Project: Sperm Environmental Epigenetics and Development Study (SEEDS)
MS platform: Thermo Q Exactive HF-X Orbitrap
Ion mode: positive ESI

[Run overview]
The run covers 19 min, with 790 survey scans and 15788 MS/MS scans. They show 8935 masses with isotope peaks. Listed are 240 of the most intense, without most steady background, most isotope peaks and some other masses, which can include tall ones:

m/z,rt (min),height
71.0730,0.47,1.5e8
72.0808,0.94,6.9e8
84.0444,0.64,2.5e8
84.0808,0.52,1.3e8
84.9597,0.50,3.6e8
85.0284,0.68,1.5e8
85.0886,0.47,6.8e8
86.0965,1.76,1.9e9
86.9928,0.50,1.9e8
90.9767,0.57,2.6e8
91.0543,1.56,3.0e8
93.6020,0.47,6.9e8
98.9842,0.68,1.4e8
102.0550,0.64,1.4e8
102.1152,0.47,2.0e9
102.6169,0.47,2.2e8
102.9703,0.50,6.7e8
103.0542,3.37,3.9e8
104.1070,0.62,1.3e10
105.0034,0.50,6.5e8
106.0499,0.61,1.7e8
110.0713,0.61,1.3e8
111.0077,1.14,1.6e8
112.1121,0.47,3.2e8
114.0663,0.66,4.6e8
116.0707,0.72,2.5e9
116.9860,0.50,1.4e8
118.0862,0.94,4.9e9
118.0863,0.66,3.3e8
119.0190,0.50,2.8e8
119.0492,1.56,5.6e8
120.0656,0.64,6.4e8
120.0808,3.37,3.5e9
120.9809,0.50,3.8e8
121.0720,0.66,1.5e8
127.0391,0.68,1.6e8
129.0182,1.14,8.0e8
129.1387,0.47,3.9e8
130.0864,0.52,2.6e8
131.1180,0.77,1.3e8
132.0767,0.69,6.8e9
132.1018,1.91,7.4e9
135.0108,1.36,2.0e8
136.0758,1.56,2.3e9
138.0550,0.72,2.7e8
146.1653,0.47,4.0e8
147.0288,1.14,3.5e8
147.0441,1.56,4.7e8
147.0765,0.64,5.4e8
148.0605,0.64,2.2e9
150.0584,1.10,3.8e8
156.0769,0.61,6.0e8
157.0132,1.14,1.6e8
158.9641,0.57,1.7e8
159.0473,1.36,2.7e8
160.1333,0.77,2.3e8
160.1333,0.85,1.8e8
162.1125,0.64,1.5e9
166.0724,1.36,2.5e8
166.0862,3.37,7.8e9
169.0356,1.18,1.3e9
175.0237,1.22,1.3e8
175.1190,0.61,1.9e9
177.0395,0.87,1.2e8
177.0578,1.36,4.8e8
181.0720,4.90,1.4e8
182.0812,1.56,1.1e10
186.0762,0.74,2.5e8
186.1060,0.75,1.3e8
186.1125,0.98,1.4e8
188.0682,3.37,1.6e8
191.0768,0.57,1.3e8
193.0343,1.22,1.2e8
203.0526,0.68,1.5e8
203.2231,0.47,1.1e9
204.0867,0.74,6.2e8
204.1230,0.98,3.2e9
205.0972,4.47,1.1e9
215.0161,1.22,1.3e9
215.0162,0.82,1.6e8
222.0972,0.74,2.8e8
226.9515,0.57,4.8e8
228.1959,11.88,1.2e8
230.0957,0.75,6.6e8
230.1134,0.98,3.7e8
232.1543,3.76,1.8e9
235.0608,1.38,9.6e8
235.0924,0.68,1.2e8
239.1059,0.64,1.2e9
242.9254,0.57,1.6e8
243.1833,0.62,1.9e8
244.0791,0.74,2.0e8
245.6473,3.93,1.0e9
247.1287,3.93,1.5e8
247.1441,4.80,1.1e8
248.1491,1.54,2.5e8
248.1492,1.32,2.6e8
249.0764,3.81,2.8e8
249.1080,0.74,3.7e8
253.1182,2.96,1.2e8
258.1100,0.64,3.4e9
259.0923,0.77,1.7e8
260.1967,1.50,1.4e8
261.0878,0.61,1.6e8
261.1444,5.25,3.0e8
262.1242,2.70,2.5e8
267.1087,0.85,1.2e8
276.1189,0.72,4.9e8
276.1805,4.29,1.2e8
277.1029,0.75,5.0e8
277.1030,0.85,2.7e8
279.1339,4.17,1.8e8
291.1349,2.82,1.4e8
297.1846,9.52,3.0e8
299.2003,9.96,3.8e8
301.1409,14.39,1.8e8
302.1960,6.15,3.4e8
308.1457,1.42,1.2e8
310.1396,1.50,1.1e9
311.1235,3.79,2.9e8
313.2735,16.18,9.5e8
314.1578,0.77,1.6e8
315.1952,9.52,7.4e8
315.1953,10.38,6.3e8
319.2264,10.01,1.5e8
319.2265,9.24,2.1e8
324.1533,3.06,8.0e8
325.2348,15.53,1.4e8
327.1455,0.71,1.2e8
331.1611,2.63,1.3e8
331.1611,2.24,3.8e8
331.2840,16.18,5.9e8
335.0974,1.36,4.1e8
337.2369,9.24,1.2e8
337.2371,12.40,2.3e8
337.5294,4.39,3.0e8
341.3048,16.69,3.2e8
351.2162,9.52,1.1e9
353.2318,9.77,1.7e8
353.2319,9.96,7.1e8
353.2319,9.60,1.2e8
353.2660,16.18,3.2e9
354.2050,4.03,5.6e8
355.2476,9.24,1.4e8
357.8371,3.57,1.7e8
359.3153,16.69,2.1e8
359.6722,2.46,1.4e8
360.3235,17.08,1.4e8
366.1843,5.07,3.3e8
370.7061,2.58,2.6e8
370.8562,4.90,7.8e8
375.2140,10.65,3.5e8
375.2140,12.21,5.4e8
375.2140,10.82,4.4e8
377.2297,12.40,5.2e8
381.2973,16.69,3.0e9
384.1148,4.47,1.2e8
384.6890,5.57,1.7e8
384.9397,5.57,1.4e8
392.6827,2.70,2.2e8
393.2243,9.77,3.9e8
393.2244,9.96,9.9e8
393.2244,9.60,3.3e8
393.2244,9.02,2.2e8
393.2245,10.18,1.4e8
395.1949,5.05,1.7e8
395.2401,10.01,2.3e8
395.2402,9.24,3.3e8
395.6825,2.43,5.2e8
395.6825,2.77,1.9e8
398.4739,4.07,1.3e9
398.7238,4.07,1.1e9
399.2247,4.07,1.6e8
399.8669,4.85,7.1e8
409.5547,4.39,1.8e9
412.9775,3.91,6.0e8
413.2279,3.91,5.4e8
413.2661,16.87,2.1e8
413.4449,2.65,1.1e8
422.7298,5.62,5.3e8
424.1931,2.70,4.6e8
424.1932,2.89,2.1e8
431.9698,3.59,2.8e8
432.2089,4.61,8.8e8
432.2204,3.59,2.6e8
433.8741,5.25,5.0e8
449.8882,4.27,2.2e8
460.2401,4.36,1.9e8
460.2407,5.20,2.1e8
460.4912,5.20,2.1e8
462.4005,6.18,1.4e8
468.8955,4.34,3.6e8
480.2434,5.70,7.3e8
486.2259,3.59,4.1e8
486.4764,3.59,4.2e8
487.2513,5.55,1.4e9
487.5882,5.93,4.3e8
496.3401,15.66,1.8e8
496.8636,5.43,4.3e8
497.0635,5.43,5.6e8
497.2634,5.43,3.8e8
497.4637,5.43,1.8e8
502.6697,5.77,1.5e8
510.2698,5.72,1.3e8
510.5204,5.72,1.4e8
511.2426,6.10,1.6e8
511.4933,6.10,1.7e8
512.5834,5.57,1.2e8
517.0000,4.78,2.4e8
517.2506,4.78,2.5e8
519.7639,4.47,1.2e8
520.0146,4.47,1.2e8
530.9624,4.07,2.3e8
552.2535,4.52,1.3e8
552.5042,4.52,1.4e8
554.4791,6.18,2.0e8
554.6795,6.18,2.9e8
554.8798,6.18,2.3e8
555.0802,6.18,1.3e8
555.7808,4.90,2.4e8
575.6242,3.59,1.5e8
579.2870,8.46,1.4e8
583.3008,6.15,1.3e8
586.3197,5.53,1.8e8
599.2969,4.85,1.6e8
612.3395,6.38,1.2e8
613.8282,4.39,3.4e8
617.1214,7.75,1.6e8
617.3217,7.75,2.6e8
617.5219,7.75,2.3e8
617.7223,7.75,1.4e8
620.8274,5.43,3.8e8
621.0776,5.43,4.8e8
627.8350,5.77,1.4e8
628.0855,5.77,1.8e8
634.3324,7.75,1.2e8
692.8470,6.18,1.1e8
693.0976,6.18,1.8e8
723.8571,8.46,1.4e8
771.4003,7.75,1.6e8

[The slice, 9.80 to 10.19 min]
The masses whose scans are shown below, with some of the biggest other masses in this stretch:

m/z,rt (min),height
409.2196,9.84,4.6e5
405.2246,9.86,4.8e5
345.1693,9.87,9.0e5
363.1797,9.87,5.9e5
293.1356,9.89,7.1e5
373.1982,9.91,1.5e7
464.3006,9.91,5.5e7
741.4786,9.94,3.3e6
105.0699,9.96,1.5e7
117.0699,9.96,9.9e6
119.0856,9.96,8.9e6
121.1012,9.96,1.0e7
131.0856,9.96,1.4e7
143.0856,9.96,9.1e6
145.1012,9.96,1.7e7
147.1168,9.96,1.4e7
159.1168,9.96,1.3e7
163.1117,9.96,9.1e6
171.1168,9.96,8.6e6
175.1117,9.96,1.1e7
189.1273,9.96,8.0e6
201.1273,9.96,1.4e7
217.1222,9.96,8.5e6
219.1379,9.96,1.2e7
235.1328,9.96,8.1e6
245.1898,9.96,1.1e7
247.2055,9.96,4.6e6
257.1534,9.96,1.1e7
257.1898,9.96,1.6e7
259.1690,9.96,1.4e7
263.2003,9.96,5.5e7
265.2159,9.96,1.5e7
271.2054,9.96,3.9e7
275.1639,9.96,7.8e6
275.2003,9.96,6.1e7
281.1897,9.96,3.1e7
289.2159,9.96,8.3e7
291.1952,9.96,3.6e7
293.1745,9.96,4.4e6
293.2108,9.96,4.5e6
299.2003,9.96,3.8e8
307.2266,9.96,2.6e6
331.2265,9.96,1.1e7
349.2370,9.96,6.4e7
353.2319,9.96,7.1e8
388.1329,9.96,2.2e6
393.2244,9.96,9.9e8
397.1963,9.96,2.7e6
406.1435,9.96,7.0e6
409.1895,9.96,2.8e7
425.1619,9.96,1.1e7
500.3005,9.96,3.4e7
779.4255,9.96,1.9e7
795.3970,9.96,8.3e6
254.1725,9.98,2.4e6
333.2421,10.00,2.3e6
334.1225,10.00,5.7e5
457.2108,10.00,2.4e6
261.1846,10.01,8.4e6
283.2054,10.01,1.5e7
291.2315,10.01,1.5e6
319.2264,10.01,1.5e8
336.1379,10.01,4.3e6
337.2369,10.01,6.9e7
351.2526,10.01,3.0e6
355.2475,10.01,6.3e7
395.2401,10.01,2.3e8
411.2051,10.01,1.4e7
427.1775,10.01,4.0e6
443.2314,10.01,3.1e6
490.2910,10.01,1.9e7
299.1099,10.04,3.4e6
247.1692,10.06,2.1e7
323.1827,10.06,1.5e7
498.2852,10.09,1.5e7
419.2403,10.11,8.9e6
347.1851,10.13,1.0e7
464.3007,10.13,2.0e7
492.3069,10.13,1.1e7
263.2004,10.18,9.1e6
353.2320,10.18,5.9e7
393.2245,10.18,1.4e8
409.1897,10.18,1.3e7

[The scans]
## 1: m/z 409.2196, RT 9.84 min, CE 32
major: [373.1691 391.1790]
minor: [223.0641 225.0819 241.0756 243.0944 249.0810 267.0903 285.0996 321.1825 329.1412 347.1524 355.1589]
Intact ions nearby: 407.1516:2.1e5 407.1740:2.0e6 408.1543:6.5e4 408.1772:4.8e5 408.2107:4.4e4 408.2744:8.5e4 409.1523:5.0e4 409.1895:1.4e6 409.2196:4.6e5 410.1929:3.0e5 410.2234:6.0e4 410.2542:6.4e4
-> Tentative composition C20H34NaO7+. Another ion of the same compound would help confirm this. The spectrum may be mixed.

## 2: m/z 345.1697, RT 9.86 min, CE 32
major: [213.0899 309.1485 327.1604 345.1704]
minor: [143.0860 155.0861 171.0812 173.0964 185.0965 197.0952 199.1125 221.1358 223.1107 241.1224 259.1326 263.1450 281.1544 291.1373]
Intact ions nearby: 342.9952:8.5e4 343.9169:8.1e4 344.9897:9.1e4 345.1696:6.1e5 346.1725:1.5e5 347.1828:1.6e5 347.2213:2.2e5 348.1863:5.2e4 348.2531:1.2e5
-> Composition C20H25O5+; not identified further. (p = 1.00).
Peak assignments:
- 143.0860 C11H11+
- 155.0861 C12H11+ (C8H14O5 lost)
- 171.0812 C12H11O+ (C8H14O4 lost)
- 173.0964 C12H13O+ (C8H12O4 lost)
- 185.0965 C13H13O+ (C7H12O4 lost)
- 199.1125 C14H15O+ (C6H10O4 lost)
- 241.1224 C16H17O2+ (C4H8O3 lost)
- 259.1326 C16H19O3+ (C4H6O2 lost)
- 281.1544 C19H21O2+ (CH2O2 + H2O lost)
- 291.1373 C20H19O2+ (3 H2O lost)
- 309.1485 C20H21O3+ (2 H2O lost)
- 327.1604 C20H23O4+ (H2O lost)
- 345.1704 precursor

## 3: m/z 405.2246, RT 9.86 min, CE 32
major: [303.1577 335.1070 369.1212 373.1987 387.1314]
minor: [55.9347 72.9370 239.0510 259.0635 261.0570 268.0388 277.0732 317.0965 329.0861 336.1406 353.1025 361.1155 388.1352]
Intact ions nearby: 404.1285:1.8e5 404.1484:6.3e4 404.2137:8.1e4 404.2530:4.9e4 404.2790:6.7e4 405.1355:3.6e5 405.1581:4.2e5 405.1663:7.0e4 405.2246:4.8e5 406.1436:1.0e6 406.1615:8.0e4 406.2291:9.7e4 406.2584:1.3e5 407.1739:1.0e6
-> Tentative composition C21H34NaO6+. The spectrum may be mixed.

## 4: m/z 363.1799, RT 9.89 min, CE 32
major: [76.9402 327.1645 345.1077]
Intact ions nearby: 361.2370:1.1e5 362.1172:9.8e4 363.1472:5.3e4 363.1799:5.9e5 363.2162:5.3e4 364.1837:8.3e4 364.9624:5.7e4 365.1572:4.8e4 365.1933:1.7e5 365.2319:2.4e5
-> Tentative composition C20H27O6+. This scan alone may not settle the call.

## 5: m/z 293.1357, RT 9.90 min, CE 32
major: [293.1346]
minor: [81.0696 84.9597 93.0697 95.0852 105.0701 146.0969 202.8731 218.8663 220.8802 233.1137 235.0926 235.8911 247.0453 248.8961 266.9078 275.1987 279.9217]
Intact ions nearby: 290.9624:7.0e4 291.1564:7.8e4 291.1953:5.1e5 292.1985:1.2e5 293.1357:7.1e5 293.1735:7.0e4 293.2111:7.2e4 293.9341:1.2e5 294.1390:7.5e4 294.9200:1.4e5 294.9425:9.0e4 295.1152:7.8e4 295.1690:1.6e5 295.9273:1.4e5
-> Reads as inorganic or metal-containing ion. This scan alone may not settle the call. (p = 0.78)

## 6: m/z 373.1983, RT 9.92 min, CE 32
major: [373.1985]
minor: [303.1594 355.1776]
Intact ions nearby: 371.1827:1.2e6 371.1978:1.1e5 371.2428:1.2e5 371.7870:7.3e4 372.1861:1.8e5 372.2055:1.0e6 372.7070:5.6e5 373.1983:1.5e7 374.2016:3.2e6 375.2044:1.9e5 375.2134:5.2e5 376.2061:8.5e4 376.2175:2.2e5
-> Tentative composition C20H30NaO5+. This scan alone may not settle the call.

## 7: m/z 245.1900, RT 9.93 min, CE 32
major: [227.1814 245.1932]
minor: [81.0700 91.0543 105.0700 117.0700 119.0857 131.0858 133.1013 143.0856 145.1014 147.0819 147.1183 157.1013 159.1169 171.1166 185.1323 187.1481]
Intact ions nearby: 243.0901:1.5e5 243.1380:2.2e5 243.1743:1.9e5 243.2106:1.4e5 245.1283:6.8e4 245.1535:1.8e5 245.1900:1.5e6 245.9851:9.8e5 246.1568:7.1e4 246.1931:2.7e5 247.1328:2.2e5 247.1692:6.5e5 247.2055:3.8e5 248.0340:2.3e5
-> Fragments with one fitting formula: 171.1166 C13H15+, 159.1169 C12H15+, 157.1013 C12H13+, 145.1014 C11H13+, 143.0856 C11H11+, 133.1013 C10H13+, 131.0858 C10H11+, 119.0857 C9H11+, 117.0700 C9H9+, 105.0700 C8H9+, 91.0543 C7H7+, 81.0700 C6H9+. No formula scored well. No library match.

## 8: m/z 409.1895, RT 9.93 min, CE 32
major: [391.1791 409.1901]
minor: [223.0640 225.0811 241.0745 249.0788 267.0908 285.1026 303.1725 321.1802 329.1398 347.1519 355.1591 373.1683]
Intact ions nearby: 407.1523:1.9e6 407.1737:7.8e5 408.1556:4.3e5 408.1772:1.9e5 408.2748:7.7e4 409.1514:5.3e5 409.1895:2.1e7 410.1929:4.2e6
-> Reads as metal adduct ion. (p = 0.54)

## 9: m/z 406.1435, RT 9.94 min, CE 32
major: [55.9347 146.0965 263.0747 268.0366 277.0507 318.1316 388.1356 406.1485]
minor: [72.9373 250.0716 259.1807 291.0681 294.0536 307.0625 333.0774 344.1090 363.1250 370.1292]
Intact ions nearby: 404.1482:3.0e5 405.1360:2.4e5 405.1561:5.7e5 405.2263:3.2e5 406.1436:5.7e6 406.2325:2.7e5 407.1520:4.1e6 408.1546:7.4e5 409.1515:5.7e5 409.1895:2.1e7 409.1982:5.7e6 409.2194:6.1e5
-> Likely iron adduct ion: FeC17H33NO4Cl+. This scan alone may not settle the call. (p = 0.76)

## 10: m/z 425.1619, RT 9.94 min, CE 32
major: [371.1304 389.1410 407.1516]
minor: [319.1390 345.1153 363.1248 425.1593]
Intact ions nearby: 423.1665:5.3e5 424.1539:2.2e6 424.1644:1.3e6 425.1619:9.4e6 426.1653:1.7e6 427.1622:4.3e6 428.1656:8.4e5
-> Neutral losses: H2O to 407.1516, 2 H2O to 389.1410, 3 H2O to 371.1304. No formula scored well. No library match.

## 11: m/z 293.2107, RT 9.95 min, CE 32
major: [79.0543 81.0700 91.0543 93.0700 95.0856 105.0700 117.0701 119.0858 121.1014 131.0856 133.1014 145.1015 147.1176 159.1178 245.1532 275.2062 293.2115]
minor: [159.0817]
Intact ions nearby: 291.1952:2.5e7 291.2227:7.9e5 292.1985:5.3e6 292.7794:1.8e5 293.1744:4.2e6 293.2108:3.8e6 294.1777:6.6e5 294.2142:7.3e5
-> Likely formula C18H28O3 ([M+H]+, ion C18H29O3+). (p = 0.77) Likely class: Fatty Acyls. The spectrum may be mixed.
Peak assignments:
- 79.0543 C6H7+
- 81.0700 C6H9+
- 91.0543 C7H7+
- 93.0700 C7H9+
- 95.0856 C7H11+ (C11H18O3 lost)
- 105.0700 C8H9+ (C10H20O3 lost)
- 117.0701 C9H9+ (C9H20O3 lost)
- 119.0858 C9H11+ (C9H18O3 lost)
- 121.1014 C9H13+ (C9H16O3 lost)
- 131.0856 C10H11+ (C8H18O3 lost)
- 133.1014 C10H13+ (C8H16O3 lost)
- 145.1015 C11H13+ (C7H16O3 lost)
- 147.1176 C11H15+ (C7H14O3 lost)
- 159.1178 C12H15+ (C6H14O3 lost)
- 245.1532 C16H21O2+
- 293.2115 precursor

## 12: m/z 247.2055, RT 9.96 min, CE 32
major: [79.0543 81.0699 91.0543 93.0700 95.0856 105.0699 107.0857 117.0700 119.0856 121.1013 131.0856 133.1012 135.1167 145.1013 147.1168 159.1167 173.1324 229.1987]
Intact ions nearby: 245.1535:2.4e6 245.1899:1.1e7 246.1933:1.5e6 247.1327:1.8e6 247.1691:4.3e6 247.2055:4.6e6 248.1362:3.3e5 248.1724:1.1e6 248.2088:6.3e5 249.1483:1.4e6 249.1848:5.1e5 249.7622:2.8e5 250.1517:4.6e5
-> Composition C17H27O+; not identified further. (p = 1.00) The spectrum may be mixed.
Peak assignments:
- 79.0543 C6H7+ (C11H20O lost)
- 81.0699 C6H9+ (C11H18O lost)
- 91.0543 C7H7+ (C10H20O lost)
- 93.0700 C7H9+ (C10H18O lost)
- 95.0856 C7H11+ (C10H16O lost)
- 105.0699 C8H9+ (C9H18O lost)
- 107.0857 C8H11+ (C9H16O lost)
- 117.0700 C9H9+ (C8H18O lost)
- 119.0856 C9H11+ (C8H16O lost)
- 121.1013 C9H13+ (C8H14O lost)
- 131.0856 C10H11+ (C7H16O lost)
- 133.1012 C10H13+ (C7H14O lost)
- 135.1167 C10H15+ (C7H12O lost)
- 145.1013 C11H13+ (C6H14O lost)
- 147.1168 C11H15+ (C6H12O lost)
- 159.1167 C12H15+ (C5H12O lost)
- 173.1324 C13H17+ (C4H10O lost)

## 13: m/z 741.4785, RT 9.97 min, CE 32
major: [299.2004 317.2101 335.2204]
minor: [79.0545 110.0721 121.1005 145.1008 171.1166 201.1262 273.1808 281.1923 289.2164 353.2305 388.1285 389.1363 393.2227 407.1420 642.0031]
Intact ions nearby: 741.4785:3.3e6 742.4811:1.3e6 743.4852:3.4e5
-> Tentative composition C40H69O12+.

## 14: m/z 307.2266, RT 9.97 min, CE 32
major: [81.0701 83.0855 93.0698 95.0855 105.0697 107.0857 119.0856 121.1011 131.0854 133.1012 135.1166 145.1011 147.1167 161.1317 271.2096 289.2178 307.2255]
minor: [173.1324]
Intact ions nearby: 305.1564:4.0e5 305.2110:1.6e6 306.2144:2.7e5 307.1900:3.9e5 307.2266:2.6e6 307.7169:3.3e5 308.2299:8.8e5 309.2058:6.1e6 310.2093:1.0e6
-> Composition C19H31O3+; not identified further. (p = 1.00).
Peak assignments:
- 81.0701 C6H9+
- 83.0855 C6H11+
- 93.0698 C7H9+
- 95.0855 C7H11+
- 105.0697 C8H9+
- 107.0857 C8H11+
- 119.0856 C9H11+ (C10H20O3 lost)
- 121.1011 C9H13+ (C10H18O3 lost)
- 131.0854 C10H11+ (C9H20O3 lost)
- 133.1012 C10H13+ (C9H18O3 lost)
- 135.1166 C10H15+ (C9H16O3 lost)
- 145.1011 C11H13+ (C8H18O3 lost)
- 147.1167 C11H15+ (C8H16O3 lost)
- 161.1317 C12H17+ (C7H14O3 lost)
- 173.1324 C13H17+ (C6H14O3 lost)
- 307.2255 precursor

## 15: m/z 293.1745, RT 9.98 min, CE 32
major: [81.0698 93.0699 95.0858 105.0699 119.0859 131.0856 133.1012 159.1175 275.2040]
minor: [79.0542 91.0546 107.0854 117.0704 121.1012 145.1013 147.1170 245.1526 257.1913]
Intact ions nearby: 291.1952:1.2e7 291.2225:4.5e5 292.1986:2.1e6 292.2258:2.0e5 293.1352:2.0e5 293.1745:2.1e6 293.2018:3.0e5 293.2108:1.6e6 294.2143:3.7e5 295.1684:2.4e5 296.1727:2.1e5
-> Composition C17H25O4+; not identified further. (p = 0.93).
Peak assignments:
- 79.0542 C6H7+
- 81.0698 C6H9+
- 91.0546 C7H7+
- 93.0699 C7H9+
- 95.0858 C7H11+ (C10H14O4 lost)
- 105.0699 C8H9+ (C9H16O4 lost)
- 107.0854 C8H11+ (C9H14O4 lost)
- 117.0704 C9H9+ (C8H16O4 lost)
- 119.0859 C9H11+ (C8H14O4 lost)
- 121.1012 C9H13+ (C8H12O4 lost)
- 131.0856 C10H11+ (C7H14O4 lost)
- 133.1012 C10H13+ (C7H12O4 lost)
- 145.1013 C11H13+ (C6H12O4 lost)
- 147.1170 C11H15+ (C6H10O4 lost)
- 159.1175 C12H15+ (C5H10O4 lost)

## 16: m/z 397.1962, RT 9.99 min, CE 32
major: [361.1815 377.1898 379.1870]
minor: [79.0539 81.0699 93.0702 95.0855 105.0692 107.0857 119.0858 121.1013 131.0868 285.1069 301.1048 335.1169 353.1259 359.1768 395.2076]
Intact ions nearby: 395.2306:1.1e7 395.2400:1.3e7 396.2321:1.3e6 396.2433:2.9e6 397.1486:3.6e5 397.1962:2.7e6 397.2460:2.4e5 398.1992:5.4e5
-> Neutral losses: H2O to 379.1870, HF to 377.1898. Fragments with one fitting formula: 121.1013 C9H13+, 119.0858 C9H11+, 107.0857 C8H11+, 95.0855 C7H11+, 93.0702 C7H9+, 81.0699 C6H9+, 79.0539 C6H7+. No formula scored well. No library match.

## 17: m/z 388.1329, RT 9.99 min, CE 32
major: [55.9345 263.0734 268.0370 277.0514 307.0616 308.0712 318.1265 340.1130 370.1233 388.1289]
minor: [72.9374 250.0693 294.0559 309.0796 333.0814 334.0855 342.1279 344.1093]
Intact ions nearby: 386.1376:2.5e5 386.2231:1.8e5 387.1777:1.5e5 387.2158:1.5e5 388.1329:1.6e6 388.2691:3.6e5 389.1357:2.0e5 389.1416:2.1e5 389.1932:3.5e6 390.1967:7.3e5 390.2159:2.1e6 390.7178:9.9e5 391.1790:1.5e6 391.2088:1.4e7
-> Likely iron adduct ion: FeC17H31NO3Cl+. (p = 0.79)

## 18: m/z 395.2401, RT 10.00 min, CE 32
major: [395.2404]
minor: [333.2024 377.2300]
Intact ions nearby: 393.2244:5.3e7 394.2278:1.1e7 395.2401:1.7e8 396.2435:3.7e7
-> Composition C20H36NaO6+; not identified further. (p = 0.97).
Peak assignments:
- 377.2300 C20H34NaO5+ (H2O lost)
- 395.2404 precursor

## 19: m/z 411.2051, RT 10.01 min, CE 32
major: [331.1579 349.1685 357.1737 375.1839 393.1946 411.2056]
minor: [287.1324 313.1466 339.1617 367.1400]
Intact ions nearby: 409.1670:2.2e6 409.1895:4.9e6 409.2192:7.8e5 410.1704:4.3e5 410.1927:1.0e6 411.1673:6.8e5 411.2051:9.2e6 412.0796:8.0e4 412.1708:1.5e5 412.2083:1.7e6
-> Neutral losses: H2O to 393.1946, 2 H2O to 375.1839, 3 H2O to 357.1737. No formula scored well. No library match.

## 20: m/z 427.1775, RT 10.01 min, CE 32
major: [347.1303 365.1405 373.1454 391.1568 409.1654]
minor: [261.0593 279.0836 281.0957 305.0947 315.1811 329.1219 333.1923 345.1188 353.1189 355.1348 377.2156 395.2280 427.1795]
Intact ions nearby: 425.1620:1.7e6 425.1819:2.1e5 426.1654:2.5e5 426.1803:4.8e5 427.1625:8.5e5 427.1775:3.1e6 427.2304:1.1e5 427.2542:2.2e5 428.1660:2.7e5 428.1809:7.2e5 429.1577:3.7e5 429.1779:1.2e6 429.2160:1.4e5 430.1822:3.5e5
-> Neutral losses: 2 H2O to 391.1568, 3 H2O to 373.1454. No formula scored well. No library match.

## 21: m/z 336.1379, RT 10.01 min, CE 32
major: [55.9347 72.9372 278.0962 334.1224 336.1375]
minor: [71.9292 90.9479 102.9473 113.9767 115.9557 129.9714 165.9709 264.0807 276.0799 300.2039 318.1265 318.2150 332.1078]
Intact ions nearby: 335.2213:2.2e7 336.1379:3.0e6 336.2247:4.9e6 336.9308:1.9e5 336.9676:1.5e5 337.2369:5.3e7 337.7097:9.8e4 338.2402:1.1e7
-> Likely iron adduct ion: FeC17H28O3+. (p = 0.90) The spectrum may be mixed.

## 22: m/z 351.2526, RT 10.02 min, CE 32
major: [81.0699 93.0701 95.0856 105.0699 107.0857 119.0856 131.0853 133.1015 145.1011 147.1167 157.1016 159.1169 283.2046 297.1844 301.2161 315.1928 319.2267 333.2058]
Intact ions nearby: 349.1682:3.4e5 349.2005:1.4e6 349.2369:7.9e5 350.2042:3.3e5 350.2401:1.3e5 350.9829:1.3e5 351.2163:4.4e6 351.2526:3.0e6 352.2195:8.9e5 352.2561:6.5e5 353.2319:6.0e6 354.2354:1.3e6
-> Neutral losses: CH4O to 319.2267. Fragments with one fitting formula: 159.1169 C12H15+, 147.1167 C11H15+, 145.1011 C11H13+, 133.1015 C10H13+, 131.0853 C10H11+, 119.0856 C9H11+, 107.0857 C8H11+, 105.0699 C8H9+, 95.0856 C7H11+, 93.0701 C7H9+, 81.0699 C6H9+. No formula scored well. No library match. The spectrum may be mixed.

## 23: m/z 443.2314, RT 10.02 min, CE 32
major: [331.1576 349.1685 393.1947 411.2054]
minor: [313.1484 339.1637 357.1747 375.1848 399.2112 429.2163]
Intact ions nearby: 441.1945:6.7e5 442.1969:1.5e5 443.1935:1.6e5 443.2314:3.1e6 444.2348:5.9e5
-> Neutral losses: CH4O to 411.2054. Formula candidates: C19H39O9S+, score 0.11. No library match.

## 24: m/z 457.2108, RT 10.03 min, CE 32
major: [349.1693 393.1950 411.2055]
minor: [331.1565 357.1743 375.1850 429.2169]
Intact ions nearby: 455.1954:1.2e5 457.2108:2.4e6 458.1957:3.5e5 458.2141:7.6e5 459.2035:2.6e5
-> Neutral losses: CO to 429.2169, CH2O2 to 411.2055, CH2O2 + H2O to 393.1950. Formula candidates: C19H37O10S+, score 0.13. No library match.

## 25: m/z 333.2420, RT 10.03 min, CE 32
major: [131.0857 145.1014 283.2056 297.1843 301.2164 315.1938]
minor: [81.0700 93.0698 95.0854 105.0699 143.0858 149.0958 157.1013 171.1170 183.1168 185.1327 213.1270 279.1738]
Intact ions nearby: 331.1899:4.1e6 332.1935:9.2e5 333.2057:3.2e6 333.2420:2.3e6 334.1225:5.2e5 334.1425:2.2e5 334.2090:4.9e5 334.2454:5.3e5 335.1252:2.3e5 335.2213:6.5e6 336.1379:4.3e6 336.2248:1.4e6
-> Tentative composition C21H33O3+. (p = 0.77) The spectrum may be mixed.
Peak assignments:
- 81.0700 C6H9+
- 93.0698 C7H9+
- 95.0854 C7H11+
- 105.0699 C8H9+
- 131.0857 C10H11+
- 143.0858 C11H11+ (C10H22O3 lost)
- 145.1014 C11H13+ (C10H20O3 lost)
- 149.0958 C10H13O+ (C11H20O2 lost)
- 157.1013 C12H13+ (C9H20O3 lost)
- 171.1170 C13H15+ (C8H18O3 lost)
- 183.1168 C14H15+
- 185.1327 C14H17+ (C7H16O3 lost)
- 283.2056 C20H27O+
- 301.2164 C20H29O2+ (CH4O lost)

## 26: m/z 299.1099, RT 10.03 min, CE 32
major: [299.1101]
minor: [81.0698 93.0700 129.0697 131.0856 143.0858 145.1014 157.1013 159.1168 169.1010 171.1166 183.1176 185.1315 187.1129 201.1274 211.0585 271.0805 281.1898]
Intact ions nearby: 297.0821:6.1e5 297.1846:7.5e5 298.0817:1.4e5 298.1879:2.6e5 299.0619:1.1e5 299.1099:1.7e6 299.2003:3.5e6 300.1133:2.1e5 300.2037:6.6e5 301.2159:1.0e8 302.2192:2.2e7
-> Tentative composition C12H20NaO7+. (p = 0.88) The spectrum may be mixed.
Peak assignments:
- 81.0698 C6H9+
- 93.0700 C7H9+
- 129.0697 C10H9+
- 131.0856 C10H11+
- 143.0858 C11H11+
- 145.1014 C11H13+
- 157.1013 C12H13+
- 211.0585 C8H12NaO5+ (C4H8O2 lost)
- 299.1101 precursor

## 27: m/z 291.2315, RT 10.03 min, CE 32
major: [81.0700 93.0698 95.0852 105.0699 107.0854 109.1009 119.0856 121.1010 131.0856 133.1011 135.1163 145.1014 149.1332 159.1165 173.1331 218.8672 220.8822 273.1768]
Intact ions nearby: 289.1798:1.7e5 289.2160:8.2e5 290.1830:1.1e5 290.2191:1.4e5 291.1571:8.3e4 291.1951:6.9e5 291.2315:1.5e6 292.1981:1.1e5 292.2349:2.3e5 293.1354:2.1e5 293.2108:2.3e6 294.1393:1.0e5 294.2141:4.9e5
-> Fragments with one fitting formula: 173.1331 C13H17+, 159.1165 C12H15+, 149.1332 C11H17+, 145.1014 C11H13+, 133.1011 C10H13+, 131.0856 C10H11+, 121.1010 C9H13+, 119.0856 C9H11+, 109.1009 C8H13+, 107.0854 C8H11+, 105.0699 C8H9+, 95.0852 C7H11+, 93.0698 C7H9+, 81.0700 C6H9+. No formula scored well. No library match.

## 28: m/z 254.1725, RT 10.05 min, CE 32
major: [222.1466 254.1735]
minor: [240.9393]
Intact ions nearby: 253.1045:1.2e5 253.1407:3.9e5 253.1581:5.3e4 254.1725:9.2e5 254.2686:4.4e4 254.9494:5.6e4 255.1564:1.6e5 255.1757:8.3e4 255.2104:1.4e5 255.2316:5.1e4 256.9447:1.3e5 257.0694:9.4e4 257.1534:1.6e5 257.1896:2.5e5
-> Tentative composition C12H25NNaO3+. This scan alone may not settle the call. (p = 0.82).
Peak assignments:
- 222.1466 C11H21NNaO2+ (CH4O lost)
- 254.1735 precursor

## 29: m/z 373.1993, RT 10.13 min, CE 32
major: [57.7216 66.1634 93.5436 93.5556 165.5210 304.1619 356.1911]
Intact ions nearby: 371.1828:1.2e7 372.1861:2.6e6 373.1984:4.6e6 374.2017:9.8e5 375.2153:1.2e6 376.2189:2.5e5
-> Composition C20H30NaO5+; not identified further. This scan alone may not settle the call. Much of the strong signal is not assigned to this ion.

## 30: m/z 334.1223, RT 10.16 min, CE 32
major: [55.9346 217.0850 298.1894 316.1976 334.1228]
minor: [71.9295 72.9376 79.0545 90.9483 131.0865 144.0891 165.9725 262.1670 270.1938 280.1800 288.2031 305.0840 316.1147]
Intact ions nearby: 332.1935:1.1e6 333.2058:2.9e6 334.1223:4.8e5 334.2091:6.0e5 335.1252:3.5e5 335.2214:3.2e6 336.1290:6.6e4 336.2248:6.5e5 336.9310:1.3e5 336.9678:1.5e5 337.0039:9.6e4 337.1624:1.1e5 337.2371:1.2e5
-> Fragments with one fitting formula: 79.0545 C6H7+. No formula scored well. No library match. The spectrum may be mixed.

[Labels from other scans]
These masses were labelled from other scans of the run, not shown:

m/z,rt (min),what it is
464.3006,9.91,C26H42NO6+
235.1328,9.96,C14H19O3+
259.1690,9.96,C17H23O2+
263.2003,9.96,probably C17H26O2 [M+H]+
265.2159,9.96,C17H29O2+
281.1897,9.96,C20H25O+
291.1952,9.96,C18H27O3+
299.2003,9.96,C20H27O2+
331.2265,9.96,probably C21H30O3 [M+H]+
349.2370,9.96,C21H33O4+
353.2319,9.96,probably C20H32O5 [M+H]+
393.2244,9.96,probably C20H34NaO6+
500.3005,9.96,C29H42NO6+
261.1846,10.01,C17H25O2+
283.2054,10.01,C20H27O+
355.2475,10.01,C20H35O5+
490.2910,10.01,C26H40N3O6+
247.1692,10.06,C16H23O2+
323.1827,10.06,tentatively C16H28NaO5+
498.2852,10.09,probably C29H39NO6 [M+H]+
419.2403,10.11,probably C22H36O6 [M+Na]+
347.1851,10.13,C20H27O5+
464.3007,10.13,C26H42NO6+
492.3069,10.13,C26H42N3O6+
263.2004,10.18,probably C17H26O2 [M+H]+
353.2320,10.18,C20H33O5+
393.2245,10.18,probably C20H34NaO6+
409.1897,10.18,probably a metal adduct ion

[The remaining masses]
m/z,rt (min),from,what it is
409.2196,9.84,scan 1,tentatively C20H34NaO7+ (the spectrum may be mixed)
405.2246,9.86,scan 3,tentatively C21H34NaO6+ (the spectrum may be mixed)
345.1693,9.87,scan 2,C20H25O5+
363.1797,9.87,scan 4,tentatively C20H27O6+
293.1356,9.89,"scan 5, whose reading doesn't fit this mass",unlabelled
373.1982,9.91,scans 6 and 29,tentatively C20H30NaO5+
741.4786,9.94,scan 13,tentatively C40H69O12+
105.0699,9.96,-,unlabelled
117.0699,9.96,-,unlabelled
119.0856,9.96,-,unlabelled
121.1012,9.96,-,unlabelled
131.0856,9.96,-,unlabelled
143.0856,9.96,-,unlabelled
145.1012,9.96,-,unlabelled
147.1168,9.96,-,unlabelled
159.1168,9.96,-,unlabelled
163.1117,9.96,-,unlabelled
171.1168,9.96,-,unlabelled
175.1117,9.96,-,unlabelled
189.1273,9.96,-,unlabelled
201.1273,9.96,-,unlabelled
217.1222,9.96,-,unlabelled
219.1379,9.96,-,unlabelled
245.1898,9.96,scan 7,unlabelled
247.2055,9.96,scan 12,C17H27O+ (the spectrum may be mixed)
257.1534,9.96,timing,probably [M+H-2H2O]+ of the molecule that gives 293.1745 (C17H24O4)
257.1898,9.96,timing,probably [M+H-2H2O]+ of the molecule that gives 293.2108 (C18H28O3)
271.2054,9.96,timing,probably [M+H-2H2O]+ of the molecule that gives 307.2266 (C19H30O3)
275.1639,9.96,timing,probably [M+H-H2O]+ of the molecule that gives 293.1745 (C17H24O4)
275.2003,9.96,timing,probably [M+H-H2O]+ of the molecule that gives 293.2108 (C18H28O3)
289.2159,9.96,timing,probably [M+H-H2O]+ of the molecule that gives 307.2266 (C19H30O3)
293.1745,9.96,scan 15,"C17H25O4+, which with 275.1639 and 257.1534 fits [M+H]+ of C17H24O4"
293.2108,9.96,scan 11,probably C18H28O3 [M+H]+ (the spectrum may be mixed)
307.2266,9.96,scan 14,"C19H31O3+, which with 289.2159 and 271.2054 fits [M+H]+ of C19H30O3"
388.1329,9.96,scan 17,probably an iron adduct ion
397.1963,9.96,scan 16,unlabelled
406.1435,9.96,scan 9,probably an iron adduct ion
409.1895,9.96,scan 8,probably a metal adduct ion
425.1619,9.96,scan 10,unlabelled
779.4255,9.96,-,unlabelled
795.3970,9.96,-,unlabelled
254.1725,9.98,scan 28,tentatively C12H25NNaO3+
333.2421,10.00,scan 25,tentatively C21H33O3+ (the spectrum may be mixed)
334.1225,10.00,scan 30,unlabelled
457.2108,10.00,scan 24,unlabelled
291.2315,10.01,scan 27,unlabelled
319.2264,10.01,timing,probably [M+H-2H2O]+ of the molecule that gives 355.2475 (C20H34O5)
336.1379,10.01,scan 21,probably an iron adduct ion
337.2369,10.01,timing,probably [M+H-H2O]+ of the molecule that gives 355.2475 (C20H34O5)
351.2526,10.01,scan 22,unlabelled
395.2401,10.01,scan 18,C20H36NaO6+
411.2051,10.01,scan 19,unlabelled
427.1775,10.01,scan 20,unlabelled
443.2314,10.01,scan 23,unlabelled
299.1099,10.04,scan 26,tentatively C12H20NaO7+ (the spectrum may be mixed)

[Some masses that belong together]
- At 9.96 min, 3 masses probably come from one molecule, C18H28O3: 293.2108 [M+H]+, 275.2003 [M+H-H2O]+ and 257.1898 [M+H-2H2O]+.
- At 9.96 min, 3 masses probably come from one molecule, C17H24O4: 293.1745 [M+H]+, 275.1639 [M+H-H2O]+ and 257.1534 [M+H-2H2O]+.
- At 9.96 min, 3 masses probably come from one molecule, C19H30O3: 307.2266 [M+H]+, 289.2159 [M+H-H2O]+ and 271.2054 [M+H-2H2O]+.
- At 10.01 min, 3 masses probably come from one molecule, C20H34O5: 355.2475 [M+H]+, 337.2369 [M+H-H2O]+ and 319.2264 [M+H-2H2O]+.